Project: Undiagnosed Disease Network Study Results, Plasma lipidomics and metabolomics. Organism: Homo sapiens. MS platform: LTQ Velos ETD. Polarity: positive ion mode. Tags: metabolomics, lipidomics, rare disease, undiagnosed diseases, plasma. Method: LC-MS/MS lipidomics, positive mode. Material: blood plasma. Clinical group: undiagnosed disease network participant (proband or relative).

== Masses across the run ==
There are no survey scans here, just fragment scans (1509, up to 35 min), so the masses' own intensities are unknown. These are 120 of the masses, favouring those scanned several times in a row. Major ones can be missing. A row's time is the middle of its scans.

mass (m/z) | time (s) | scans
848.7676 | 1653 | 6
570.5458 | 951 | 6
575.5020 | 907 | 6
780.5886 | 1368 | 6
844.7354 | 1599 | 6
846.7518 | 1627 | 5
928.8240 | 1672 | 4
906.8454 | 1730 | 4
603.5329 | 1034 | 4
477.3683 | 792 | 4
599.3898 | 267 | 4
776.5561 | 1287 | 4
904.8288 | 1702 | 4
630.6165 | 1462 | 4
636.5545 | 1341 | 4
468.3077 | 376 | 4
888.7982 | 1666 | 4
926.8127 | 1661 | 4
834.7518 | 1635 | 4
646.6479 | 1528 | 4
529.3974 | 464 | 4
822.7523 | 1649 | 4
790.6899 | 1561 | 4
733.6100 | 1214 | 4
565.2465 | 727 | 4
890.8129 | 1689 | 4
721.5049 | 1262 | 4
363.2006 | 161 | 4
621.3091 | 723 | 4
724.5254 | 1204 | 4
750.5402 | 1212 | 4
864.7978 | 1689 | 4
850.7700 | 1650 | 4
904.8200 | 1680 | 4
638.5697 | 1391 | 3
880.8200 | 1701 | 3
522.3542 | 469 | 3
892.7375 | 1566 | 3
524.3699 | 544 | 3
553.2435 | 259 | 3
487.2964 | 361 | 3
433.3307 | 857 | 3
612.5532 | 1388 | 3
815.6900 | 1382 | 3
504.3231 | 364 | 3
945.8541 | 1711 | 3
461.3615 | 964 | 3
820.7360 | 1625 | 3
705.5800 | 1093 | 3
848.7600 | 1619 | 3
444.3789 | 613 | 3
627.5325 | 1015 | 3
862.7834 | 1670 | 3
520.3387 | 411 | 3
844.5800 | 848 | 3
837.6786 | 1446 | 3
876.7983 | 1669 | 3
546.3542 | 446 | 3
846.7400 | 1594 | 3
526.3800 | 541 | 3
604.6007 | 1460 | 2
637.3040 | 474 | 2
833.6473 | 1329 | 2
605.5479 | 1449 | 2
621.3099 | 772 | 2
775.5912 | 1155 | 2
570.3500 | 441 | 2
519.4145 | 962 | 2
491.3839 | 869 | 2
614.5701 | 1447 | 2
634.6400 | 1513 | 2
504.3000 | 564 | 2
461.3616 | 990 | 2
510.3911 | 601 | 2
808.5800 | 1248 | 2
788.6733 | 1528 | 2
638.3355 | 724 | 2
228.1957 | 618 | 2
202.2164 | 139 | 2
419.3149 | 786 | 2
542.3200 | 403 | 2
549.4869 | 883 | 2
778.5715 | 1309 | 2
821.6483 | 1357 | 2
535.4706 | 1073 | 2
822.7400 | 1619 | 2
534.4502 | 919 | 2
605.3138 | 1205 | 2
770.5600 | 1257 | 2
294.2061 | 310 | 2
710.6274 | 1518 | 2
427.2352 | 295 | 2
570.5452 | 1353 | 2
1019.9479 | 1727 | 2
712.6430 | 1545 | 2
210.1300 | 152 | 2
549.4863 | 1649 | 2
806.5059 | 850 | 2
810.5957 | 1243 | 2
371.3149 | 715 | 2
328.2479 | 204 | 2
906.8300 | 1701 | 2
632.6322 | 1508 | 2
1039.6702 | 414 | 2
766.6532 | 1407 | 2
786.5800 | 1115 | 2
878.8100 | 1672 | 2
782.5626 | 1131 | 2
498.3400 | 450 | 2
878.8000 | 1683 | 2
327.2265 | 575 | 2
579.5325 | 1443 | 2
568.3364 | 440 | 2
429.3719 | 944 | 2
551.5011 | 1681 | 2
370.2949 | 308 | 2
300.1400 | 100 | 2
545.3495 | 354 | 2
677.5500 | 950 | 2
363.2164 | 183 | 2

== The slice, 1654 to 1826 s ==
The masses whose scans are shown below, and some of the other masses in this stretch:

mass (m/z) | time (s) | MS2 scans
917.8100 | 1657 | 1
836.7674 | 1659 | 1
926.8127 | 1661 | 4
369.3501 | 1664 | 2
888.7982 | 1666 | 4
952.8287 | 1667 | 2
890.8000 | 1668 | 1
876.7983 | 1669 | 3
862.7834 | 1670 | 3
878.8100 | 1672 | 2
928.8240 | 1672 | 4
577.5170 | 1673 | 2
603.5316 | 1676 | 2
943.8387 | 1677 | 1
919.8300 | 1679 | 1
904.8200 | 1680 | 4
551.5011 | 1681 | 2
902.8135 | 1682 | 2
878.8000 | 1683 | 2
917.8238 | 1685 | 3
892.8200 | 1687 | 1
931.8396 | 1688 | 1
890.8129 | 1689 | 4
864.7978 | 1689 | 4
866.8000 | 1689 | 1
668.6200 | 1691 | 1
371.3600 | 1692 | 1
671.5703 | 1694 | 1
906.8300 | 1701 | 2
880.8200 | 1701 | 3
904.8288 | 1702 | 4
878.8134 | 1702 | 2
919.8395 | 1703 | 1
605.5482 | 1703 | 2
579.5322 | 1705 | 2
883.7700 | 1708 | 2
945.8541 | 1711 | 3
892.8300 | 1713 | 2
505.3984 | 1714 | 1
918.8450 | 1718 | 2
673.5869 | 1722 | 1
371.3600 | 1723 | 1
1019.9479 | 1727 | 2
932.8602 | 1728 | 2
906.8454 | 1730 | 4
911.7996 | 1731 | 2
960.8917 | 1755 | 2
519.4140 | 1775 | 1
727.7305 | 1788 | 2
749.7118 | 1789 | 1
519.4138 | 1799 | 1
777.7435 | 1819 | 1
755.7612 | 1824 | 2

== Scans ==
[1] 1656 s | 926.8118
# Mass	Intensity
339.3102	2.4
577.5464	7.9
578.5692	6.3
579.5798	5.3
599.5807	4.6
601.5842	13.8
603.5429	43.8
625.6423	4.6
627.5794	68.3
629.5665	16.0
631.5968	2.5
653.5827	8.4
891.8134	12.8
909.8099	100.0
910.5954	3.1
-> Best ion formula, uncertain: C59H108NO6+.

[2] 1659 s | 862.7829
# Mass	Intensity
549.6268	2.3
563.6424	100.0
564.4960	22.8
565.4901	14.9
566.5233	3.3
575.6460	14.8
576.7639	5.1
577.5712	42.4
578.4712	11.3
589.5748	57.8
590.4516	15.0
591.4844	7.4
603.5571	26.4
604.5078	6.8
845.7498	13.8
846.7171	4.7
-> Best ion formula, uncertain: C54H104NO6+. A better scan would help confirm this.

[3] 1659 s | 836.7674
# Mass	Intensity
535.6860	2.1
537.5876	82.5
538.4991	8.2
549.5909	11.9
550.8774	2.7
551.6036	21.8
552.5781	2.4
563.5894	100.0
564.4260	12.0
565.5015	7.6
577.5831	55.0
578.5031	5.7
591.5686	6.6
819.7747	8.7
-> Best ion formula, uncertain: C52H102NO6+. A better scan would help confirm this.

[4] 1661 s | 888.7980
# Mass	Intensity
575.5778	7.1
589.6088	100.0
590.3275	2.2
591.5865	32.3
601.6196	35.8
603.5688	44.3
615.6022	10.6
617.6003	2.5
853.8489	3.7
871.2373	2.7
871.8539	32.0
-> Best ion formula, uncertain: C56H106NO6+.

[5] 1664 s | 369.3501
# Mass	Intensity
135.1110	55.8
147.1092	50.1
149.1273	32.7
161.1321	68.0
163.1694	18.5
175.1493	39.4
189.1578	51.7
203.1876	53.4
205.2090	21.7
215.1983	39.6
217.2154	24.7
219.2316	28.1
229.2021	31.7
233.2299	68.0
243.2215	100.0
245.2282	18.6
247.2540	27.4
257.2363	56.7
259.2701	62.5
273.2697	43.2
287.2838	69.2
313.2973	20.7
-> Best ion formula, uncertain: C27H45+. A better scan would help confirm this. Some main peaks are unassigned, so the spectrum may be mixed.

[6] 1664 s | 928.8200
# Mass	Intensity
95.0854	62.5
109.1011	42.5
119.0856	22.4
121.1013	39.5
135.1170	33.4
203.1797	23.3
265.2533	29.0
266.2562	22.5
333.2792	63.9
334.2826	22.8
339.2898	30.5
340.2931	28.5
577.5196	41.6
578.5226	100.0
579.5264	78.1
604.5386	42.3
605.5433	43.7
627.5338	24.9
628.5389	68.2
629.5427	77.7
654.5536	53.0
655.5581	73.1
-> Composition C59H108NO6+; not identified further. The selected precursor is its M+2 isotope peak. (p = 0.94)

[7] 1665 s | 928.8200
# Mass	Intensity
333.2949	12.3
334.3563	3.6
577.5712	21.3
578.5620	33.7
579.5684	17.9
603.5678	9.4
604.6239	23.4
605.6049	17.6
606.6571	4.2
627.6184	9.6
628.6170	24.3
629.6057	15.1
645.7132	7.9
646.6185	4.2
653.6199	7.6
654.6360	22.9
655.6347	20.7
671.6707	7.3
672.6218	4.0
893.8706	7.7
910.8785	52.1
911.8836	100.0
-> Composition C59H108NO6+; not identified further. The selected precursor is its M+2 isotope peak.

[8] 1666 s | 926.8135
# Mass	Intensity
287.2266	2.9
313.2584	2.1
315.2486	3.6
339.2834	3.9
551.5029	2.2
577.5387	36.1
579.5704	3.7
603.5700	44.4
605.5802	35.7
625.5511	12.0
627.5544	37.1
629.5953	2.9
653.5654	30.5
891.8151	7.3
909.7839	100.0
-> Best ion formula, uncertain: C59H108NO6+.

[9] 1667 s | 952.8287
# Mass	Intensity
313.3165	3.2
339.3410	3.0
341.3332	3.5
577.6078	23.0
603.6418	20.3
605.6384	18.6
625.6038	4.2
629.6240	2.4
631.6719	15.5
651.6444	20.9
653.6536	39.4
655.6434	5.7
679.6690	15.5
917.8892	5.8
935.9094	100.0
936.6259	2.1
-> Composition C61H110NO6+; not identified further. A better scan would help confirm this.

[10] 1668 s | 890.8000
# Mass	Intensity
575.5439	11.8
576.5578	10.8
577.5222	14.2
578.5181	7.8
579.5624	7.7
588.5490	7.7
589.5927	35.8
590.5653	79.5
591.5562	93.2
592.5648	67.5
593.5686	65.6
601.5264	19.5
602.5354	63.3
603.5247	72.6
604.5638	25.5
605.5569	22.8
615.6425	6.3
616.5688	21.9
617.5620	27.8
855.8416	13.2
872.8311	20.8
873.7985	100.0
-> Best ion formula, uncertain: C56H106NO6+. The selected precursor is its M+2 isotope peak. (p = 0.84)

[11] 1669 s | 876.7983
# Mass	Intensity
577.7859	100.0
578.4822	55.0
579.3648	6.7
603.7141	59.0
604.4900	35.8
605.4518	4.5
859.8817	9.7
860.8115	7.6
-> Best ion formula, uncertain: C55H106NO6+. Some main peaks are unassigned, so the spectrum may be mixed.

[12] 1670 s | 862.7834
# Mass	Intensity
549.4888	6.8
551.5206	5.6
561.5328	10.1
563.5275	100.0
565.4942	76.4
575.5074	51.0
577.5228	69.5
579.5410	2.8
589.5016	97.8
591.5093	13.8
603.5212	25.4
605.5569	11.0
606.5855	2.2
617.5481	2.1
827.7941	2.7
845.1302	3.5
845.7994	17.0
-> Composition C54H104NO6+; not identified further.

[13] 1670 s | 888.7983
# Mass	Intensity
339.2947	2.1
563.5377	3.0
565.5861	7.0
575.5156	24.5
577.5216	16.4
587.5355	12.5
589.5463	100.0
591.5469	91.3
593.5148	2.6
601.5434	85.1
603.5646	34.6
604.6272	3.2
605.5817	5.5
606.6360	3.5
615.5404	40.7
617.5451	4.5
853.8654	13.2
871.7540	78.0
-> Composition C56H106NO6+; not identified further. A better scan would help confirm this.

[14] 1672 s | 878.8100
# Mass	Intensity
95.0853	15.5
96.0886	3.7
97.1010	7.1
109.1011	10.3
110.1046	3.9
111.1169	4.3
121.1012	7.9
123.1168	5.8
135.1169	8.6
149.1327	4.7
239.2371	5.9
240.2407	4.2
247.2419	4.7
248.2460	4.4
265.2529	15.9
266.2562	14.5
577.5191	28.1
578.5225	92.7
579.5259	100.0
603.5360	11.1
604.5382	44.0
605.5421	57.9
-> Low-mass fragments fit 135.1169 C10H15+, 123.1168 C9H15+, 121.1012 C9H13+, 109.1011 C8H13+, 97.1010 C7H13+, 95.0853 C7H11+. Formula: undetermined. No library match.

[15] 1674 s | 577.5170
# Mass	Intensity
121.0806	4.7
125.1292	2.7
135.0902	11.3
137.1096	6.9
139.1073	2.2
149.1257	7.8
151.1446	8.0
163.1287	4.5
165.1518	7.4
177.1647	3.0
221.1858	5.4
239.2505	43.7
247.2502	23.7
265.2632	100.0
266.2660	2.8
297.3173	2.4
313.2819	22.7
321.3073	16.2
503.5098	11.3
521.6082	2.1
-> Composition C37H69O4+; not identified further. A better scan would help confirm this. Some main peaks are unassigned, so the spectrum may be mixed.

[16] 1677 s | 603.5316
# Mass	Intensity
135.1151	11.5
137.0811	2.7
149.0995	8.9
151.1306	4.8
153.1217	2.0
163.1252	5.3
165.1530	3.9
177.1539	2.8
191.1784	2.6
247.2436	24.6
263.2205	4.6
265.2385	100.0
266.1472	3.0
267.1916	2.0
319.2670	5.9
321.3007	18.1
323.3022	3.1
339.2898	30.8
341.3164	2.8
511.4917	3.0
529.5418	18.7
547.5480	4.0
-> Best ion formula, uncertain: C39H71O4+. Some main peaks are unassigned, so the spectrum may be mixed.

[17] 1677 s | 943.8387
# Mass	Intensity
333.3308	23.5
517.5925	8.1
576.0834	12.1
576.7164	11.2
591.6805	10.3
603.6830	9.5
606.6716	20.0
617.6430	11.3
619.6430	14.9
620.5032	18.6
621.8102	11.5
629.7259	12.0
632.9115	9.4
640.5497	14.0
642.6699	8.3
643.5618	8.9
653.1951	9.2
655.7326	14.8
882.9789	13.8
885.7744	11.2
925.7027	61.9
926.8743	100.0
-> Composition C59H111N2O6+; not identified further. This ion alone may not settle the call.

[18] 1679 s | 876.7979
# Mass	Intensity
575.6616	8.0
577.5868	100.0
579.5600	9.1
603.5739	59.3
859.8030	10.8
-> Best ion formula, uncertain: C55H106NO6+. A better scan would help confirm this.

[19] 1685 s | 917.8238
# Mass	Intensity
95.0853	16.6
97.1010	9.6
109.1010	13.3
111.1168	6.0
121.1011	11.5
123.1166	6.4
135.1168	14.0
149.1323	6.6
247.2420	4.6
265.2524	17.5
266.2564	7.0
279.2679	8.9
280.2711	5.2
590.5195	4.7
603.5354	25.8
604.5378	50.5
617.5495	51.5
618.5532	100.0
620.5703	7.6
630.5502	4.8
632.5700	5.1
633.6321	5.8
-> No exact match. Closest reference: TG 53:3 ([M+NH4]+ 888.8015), shifted by +29.0265 (+CH3N). So [M+NH4]+ of C57H105NO6. Treat the relationship as a lead only.
Fragment ions:
- 95.0853 C7H11+
- 97.1010 C7H13+
- 109.1010 C8H13+
- 111.1168 C8H15+
- 121.1011 C9H13+
- 123.1166 C9H15+
- 135.1168 C10H15+
- 149.1323 C11H17+
- 247.2420 C18H31+
- 265.2524 C18H33O+
- 279.2679 C19H35O+
- 603.5354 C39H71O4+
- 617.5495 C40H73O4+

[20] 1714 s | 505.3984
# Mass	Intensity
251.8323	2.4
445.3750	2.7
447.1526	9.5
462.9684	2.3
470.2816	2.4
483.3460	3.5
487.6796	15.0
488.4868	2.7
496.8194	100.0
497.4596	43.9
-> Best ion formula, uncertain: C30H53N2O4+. A better scan would help confirm this. Some main peaks are unassigned, so the spectrum may be mixed.

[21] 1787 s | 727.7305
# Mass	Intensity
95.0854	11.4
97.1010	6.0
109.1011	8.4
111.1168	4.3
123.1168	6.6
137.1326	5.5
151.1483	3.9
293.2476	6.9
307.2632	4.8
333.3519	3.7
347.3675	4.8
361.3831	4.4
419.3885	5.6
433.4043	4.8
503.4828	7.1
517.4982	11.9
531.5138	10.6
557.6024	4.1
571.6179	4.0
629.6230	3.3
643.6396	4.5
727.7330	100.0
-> Best ion formula, uncertain: C50H95O2+. (p = 0.57).
Fragment ions:
- 95.0854 C7H11+
- 97.1010 C7H13+
- 109.1011 C8H13+
- 111.1168 C8H15+
- 123.1168 C9H15+
- 137.1326 C10H17+
- 151.1483 C11H19+
- 293.2476 C19H33O2+
- 307.2632 C20H35O2+
- 333.3519 C24H45+
- 347.3675 C25H47+
- 361.3831 C26H49+
- 419.3885 C28H51O2+
- 433.4043 C29H53O2+
- 503.4828 C34H63O2+
- 517.4982 C35H65O2+
- 531.5138 C36H67O2+
- 557.6024 C40H77+
- 571.6179 C41H79+
- 629.6230 C43H81O2+
- 643.6396 C44H83O2+
- 727.7330 precursor

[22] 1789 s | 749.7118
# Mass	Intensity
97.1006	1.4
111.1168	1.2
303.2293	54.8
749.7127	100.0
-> Tentative formulas, best first: C47H93N2O4+ 0.26; C50H94NaO2+ 0.11. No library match.

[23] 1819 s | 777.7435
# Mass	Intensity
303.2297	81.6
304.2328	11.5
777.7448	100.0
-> Best ion formula, uncertain: C52H98NaO2+. This ion alone may not settle the call. (p = 0.78).
Fragment ions:
- 303.2297 C18H32NaO2+
- 777.7448 precursor

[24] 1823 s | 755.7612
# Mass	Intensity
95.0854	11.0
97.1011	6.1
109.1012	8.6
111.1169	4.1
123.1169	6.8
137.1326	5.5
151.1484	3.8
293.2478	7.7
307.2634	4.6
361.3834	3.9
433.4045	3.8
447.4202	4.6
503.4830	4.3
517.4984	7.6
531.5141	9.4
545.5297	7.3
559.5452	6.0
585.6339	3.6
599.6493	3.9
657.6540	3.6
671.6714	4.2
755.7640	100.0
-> Best ion formula, uncertain: C52H99O2+. (p = 0.80).
Fragment ions:
- 95.0854 C7H11+
- 97.1011 C7H13+
- 109.1012 C8H13+
- 111.1169 C8H15+
- 123.1169 C9H15+
- 137.1326 C10H17+
- 151.1484 C11H19+
- 293.2478 C19H33O2+
- 307.2634 C20H35O2+
- 361.3834 C26H49+
- 433.4045 C29H53O2+
- 447.4202 C30H55O2+
- 503.4830 C34H63O2+
- 517.4984 C35H65O2+
- 531.5141 C36H67O2+
- 545.5297 C37H69O2+
- 559.5452 C38H71O2+
- 585.6339 C42H81+
- 599.6493 C43H83+
- 657.6540 C45H85O2+
- 671.6714 C46H87O2+
- 755.7640 precursor

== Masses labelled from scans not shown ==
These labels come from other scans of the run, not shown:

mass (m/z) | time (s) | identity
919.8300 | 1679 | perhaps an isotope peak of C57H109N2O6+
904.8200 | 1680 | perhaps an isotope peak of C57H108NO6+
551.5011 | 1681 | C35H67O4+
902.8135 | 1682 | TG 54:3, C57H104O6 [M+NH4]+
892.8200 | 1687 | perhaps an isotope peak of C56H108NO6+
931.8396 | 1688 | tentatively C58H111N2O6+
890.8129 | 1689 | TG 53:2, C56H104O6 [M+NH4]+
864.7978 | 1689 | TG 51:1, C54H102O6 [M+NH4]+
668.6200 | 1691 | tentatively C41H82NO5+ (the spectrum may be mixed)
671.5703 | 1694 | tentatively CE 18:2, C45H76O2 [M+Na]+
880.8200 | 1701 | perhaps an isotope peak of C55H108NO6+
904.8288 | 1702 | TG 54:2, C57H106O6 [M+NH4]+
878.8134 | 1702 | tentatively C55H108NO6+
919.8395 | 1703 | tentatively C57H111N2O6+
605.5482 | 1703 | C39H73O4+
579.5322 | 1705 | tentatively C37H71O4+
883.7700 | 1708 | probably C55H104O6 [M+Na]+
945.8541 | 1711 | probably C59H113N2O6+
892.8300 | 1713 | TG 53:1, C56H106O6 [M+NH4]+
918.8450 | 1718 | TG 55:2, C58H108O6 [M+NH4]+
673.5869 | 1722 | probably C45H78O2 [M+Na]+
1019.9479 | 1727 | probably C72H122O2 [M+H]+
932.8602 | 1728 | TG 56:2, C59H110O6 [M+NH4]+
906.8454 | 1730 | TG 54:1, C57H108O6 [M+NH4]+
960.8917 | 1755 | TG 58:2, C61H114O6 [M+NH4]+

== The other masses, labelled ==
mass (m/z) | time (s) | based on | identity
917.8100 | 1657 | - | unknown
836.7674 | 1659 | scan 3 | tentatively C52H102NO6+
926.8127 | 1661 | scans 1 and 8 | tentatively C59H108NO6+
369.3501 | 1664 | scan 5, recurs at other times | tentatively C27H45+ (the spectrum may be mixed) (perhaps background, or a peak's tail)
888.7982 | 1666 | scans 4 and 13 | tentatively C56H106NO6+
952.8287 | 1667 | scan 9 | probably C61H110NO6+
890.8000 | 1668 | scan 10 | perhaps an isotope peak of C56H106NO6+
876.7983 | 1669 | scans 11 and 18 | tentatively C55H106NO6+ (the spectrum may be mixed)
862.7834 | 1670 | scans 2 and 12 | tentatively C54H104NO6+
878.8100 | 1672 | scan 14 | unknown
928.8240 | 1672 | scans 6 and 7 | perhaps an isotope peak of C59H108NO6+
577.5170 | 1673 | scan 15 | probably C37H69O4+ (the spectrum may be mixed)
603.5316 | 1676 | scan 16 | tentatively C39H71O4+ (the spectrum may be mixed)
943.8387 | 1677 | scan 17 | probably C59H111N2O6+
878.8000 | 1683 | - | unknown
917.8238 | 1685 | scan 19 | probably C57H105NO6 [M+NH4]+
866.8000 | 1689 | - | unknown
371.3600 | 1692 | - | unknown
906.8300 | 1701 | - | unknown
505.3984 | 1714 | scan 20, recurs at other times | tentatively C30H53N2O4+ (the spectrum may be mixed) (perhaps background, or a peak's tail)
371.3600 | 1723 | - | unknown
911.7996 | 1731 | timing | probably [M+Na]+ of the molecule that gives 906.8454 (TG 54:1)
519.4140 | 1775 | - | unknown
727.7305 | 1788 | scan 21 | tentatively C50H95O2+
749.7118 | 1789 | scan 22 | unknown
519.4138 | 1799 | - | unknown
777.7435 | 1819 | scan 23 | tentatively C52H98NaO2+
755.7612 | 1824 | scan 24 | tentatively C52H99O2+

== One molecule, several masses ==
- At 1730 s, 2 masses probably come from one molecule, TG 54:1 (C57H108O6): 906.8454 [M+NH4]+ and 911.7996 [M+Na]+.